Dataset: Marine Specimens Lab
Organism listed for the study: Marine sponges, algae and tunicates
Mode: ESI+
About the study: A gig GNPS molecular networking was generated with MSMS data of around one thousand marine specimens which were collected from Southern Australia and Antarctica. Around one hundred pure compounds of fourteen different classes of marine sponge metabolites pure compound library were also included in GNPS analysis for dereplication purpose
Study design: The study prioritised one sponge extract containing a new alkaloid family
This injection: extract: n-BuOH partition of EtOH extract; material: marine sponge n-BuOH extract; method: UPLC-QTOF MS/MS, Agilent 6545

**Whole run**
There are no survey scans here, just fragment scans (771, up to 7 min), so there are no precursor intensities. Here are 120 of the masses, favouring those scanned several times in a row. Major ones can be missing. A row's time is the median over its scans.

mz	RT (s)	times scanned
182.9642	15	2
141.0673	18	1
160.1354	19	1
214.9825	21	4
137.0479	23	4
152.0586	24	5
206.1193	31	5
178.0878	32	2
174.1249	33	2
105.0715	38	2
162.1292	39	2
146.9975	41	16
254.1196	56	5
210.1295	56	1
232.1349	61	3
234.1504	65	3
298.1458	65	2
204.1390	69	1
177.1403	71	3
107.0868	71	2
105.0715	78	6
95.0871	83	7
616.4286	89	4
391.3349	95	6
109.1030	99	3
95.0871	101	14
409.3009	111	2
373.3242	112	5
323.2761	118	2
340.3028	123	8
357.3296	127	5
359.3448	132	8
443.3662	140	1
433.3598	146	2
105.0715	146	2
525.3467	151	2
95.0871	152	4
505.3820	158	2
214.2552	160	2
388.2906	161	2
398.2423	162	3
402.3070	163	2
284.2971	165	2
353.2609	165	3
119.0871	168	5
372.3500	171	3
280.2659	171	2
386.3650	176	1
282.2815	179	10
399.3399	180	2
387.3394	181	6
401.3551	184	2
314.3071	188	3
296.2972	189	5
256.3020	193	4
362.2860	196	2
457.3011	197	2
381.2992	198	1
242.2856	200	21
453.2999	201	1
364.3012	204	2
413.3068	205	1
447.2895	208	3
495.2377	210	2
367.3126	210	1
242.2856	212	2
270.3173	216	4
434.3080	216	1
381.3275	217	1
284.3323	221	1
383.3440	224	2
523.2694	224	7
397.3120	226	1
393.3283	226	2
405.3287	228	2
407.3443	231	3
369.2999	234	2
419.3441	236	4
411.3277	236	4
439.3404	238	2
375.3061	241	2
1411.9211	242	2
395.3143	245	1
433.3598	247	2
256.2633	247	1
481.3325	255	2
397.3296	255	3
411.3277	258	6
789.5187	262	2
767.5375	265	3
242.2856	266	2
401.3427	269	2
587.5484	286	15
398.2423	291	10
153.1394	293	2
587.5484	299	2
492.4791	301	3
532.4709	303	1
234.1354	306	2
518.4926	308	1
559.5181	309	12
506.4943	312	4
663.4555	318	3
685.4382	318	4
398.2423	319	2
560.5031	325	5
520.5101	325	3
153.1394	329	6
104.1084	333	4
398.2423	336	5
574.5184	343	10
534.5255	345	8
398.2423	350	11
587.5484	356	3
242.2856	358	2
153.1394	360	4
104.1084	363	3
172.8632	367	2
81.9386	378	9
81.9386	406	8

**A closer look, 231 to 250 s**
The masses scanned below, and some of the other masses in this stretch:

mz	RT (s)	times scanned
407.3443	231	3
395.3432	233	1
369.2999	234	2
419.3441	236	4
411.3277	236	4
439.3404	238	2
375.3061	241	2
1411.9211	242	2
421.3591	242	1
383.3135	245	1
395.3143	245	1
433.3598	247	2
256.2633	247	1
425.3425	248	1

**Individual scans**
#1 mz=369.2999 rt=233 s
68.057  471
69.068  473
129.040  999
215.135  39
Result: Best ion formula, uncertain: C22H41O4+. This scan alone may not settle the call. Some main peaks are unassigned, so the spectrum may be mixed.

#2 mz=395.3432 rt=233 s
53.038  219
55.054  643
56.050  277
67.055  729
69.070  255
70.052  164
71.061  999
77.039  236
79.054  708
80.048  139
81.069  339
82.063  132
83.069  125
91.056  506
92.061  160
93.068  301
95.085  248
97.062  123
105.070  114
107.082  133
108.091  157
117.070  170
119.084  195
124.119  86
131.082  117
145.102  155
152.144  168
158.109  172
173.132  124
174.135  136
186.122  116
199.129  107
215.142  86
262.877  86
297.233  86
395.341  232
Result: Low-mass fragments fit 152.144 C10H18N+, 145.102 C11H13+, 117.070 C9H9+, 105.070 C8H9+, 95.085 C7H11+, 79.054 C6H7+, 77.039 C6H5+, 71.061 C3H7N2+, 69.070 C5H9+, 67.055 C5H7+, 56.050 C3H6N+, 55.054 C4H7+.

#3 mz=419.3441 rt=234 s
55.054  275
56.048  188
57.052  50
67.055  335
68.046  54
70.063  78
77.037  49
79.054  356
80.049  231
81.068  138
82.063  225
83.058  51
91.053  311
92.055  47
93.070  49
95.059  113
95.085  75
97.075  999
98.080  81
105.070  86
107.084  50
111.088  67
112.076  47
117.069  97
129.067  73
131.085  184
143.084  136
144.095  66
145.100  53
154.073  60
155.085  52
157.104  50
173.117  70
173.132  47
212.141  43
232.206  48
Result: Low-mass fragments fit 67.055 C5H7+, 56.048 C3H6N+, 55.054 C4H7+. Ranked ion formulas (unconfirmed): C26H47N2S+, score 0.11.

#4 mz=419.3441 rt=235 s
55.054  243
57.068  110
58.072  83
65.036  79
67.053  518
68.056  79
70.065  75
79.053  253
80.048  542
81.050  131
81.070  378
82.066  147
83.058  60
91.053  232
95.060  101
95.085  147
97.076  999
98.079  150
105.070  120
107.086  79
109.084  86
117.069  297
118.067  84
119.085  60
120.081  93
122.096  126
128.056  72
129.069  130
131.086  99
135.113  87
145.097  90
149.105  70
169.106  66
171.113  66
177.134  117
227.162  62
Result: Low-mass fragments fit 131.086 C10H11+, 120.081 C8H10N+, 119.085 C9H11+, 107.086 C8H11+, 105.070 C8H9+, 97.076 C5H9N2+, 95.085 C7H11+, 95.060 C5H7N2+, 82.066 C5H8N+, 81.070 C6H9+, 70.065 C4H8N+, 55.054 C4H7+. Ranked ion formulas (unconfirmed): C26H47N2S+, score 0.08.

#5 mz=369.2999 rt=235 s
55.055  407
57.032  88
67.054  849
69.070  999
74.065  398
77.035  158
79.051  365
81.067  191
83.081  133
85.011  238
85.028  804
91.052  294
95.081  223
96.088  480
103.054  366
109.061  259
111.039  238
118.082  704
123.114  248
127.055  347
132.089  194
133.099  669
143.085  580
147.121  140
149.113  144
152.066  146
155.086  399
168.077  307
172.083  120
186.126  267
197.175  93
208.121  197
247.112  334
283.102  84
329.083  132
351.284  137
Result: Best ion formula, uncertain: C22H41O4+. Some main peaks are unassigned, so the spectrum may be mixed.

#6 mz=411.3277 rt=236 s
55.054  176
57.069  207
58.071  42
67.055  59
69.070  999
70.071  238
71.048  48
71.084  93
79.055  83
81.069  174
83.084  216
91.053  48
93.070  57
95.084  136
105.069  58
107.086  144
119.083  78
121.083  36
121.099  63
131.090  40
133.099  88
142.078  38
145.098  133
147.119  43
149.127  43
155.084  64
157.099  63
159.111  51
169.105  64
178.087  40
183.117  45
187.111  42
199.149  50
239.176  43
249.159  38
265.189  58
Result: Composition C28H43O2+; not identified further. This scan alone may not settle the call. Confidence 0.98.
Chance of each structure for C28H42O2 [M+H]+:
CC(C)C(C)C=CC(C)C1CCC2C3=CC(=O)C4(O)CC=CCC4(C)C3CCC21C (0.10)
cyathisterone, CC(C)C(C)C=CC(C)C1CCC2C3=CC(=O)C4CC(=O)CCC4(C)C3CCC21C (0.07)
none of these (0.83)
Fragment ions:
m/z 199.149 C15H19+
m/z 187.111 C13H15O+
m/z 183.117 C14H15+
m/z 155.084 C12H11+
m/z 107.086 C8H11+
m/z 105.069 C8H9+
m/z 95.084 C7H11+
m/z 93.070 C7H9+
m/z 91.053 C7H7+
m/z 83.084 C6H11+
m/z 81.069 C6H9+
m/z 79.055 C6H7+
m/z 71.084 C5H11+
m/z 71.048 C4H7O+
m/z 69.070 C5H9+
m/z 67.055 C5H7+
m/z 57.069 C4H9+
m/z 55.054 C4H7+

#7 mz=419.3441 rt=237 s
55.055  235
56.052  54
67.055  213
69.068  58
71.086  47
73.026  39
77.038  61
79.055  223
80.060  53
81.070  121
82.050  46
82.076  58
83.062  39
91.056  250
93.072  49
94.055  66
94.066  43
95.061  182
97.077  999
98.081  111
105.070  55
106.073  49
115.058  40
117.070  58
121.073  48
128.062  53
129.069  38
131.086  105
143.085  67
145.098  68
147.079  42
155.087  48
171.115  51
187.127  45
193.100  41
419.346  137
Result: Low-mass fragments fit 97.077 C5H9N2+, 95.061 C5H7N2+, 81.070 C6H9+, 79.055 C6H7+, 77.038 C6H5+, 67.055 C5H7+, 55.055 C4H7+.

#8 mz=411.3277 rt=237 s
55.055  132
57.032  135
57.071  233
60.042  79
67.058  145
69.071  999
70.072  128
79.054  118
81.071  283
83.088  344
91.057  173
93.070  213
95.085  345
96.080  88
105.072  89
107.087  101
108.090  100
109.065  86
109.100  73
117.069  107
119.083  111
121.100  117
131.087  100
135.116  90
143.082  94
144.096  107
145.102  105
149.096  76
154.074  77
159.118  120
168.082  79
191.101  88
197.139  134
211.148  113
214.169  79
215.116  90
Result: Composition C28H43O2+; not identified further. This scan alone may not settle the call. Confidence 0.97.
Chance of each structure for C28H42O2 [M+H]+:
CC(C)C(C)C=CC(C)C1CCC2C3=CC(=O)C4(O)CC=CCC4(C)C3CCC21C (0.10)
cyathisterone, CC(C)C(C)C=CC(C)C1CCC2C3=CC(=O)C4CC(=O)CCC4(C)C3CCC21C (0.07)
none of these (0.83)
Fragment ions:
m/z 211.148 C16H19+
m/z 149.096 C10H13O+
m/z 145.102 C11H13+
m/z 135.116 C10H15+
m/z 121.100 C9H13+
m/z 117.069 C9H9+
m/z 109.100 C8H13+
m/z 109.065 C7H9O+
m/z 95.085 C7H11+
m/z 93.070 C7H9+
m/z 81.071 C6H9+
m/z 79.054 C6H7+
m/z 69.071 C5H9+
m/z 57.071 C4H9+
m/z 55.055 C4H7+

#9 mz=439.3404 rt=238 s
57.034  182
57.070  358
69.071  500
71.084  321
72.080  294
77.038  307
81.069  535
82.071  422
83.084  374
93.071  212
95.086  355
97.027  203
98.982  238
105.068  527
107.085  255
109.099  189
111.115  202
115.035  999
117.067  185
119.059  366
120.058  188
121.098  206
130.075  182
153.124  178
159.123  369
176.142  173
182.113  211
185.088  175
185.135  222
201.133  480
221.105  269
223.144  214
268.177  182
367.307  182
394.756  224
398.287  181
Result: Low-mass fragments fit 107.085 C8H11+, 95.086 C7H11+, 93.071 C7H9+, 72.080 C4H10N+, 71.084 C5H11+, 69.071 C5H9+, 57.070 C4H9+, 57.034 C3H5O+.

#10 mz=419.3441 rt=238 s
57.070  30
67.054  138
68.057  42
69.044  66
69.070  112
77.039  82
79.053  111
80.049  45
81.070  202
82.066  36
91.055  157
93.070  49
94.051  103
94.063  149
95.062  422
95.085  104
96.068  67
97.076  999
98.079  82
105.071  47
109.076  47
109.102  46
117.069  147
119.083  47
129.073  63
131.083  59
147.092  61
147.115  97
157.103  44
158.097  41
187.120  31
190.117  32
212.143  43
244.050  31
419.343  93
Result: Low-mass fragments fit 97.076 C5H9N2+, 95.085 C7H11+, 95.062 C5H7N2+, 91.055 C7H7+, 81.070 C6H9+, 77.039 C6H5+, 69.070 C5H9+, 69.044 C3H5N2+. Commonly read as 91.055 (benzyl or tropylium), though other structures fit.

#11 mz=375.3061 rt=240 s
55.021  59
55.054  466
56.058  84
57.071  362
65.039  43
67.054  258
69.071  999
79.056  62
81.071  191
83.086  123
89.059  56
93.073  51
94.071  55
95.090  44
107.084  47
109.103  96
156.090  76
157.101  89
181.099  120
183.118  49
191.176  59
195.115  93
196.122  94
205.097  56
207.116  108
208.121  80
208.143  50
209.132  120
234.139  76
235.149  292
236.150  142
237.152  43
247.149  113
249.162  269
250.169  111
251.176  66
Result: Low-mass fragments fit 89.059 C4H9O2+, 83.086 C6H11+, 81.071 C6H9+, 69.071 C5H9+, 57.071 C4H9+, 55.054 C4H7+. Ranked ion formulas (unconfirmed): C28H39+, score 0.20.

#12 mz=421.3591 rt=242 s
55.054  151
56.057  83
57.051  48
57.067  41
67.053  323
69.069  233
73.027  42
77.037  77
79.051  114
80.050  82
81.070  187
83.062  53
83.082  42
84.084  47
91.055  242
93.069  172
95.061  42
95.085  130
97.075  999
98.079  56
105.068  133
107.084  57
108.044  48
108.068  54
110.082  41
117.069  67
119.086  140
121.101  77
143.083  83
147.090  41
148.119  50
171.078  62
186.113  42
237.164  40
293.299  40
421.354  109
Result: Low-mass fragments fit 119.086 C9H11+, 95.085 C7H11+, 91.055 C7H7+, 81.070 C6H9+, 80.050 C5H6N+, 69.069 C5H9+, 55.054 C4H7+. Commonly read as 91.055 (benzyl or tropylium), though other structures fit. Ranked ion formulas (unconfirmed): C26H49N2S+, score 0.09.

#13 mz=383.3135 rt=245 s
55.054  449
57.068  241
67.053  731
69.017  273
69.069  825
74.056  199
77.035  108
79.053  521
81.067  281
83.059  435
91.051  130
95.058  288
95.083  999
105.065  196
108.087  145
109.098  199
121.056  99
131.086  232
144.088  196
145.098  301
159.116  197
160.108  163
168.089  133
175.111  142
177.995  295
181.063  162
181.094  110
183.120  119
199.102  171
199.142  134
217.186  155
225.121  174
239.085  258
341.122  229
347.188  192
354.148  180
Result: Low-mass fragments fit 131.086 C10H11+, 69.069 C5H9+, 55.054 C4H7+.

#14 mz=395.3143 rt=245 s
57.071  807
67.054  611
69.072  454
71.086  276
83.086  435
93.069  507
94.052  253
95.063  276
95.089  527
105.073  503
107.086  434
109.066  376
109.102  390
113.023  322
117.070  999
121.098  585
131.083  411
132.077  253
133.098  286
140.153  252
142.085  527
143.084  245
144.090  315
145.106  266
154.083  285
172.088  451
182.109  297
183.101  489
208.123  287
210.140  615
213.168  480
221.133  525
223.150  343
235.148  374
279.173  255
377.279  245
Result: Best ion formula, uncertain: C24H43O4+. Some main peaks are unassigned, so the spectrum may be mixed.

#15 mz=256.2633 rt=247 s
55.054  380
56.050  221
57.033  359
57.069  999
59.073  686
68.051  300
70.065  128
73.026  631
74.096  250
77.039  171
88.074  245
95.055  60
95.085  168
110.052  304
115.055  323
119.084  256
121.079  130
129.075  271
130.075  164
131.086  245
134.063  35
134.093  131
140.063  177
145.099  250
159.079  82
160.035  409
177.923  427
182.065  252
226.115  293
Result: Best ion formula, uncertain: C16H34NO+.

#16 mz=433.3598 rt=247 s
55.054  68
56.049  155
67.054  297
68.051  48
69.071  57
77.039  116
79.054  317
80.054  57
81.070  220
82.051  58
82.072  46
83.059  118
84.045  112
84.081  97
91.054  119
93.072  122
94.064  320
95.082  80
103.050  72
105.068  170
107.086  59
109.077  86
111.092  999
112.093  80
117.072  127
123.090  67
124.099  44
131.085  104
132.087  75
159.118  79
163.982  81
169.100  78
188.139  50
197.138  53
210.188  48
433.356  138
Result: Low-mass fragments fit 159.118 C12H15+, 111.092 C6H11N2+, 109.077 C6H9N2+, 107.086 C8H11+, 84.081 C5H10N+, 84.045 C4H6NO+, 81.070 C6H9+, 79.054 C6H7+, 77.039 C6H5+, 69.071 C5H9+, 56.049 C3H6N+, 55.054 C4H7+.

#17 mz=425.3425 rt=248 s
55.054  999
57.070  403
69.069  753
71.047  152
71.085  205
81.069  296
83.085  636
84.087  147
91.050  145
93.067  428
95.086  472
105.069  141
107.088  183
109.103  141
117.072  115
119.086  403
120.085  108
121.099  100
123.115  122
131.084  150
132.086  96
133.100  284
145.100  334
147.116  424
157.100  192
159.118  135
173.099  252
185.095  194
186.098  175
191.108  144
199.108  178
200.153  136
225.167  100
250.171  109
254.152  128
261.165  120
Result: Low-mass fragments fit 159.118 C12H15+, 119.086 C9H11+, 95.086 C7H11+, 83.085 C6H11+, 71.085 C5H11+, 69.069 C5H9+, 57.070 C4H9+, 55.054 C4H7+.

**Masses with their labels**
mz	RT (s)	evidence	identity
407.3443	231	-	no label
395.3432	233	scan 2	no label
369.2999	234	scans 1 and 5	tentatively C22H41O4+ (the spectrum may be mixed)
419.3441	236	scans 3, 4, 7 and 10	no label
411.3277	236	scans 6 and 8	probably C28H43O2+
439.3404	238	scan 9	no label
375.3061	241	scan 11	no label
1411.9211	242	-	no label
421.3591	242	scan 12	no label
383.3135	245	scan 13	no label
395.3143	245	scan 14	tentatively C24H43O4+ (the spectrum may be mixed)
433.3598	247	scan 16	no label
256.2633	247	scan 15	tentatively C16H34NO+
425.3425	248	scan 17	no label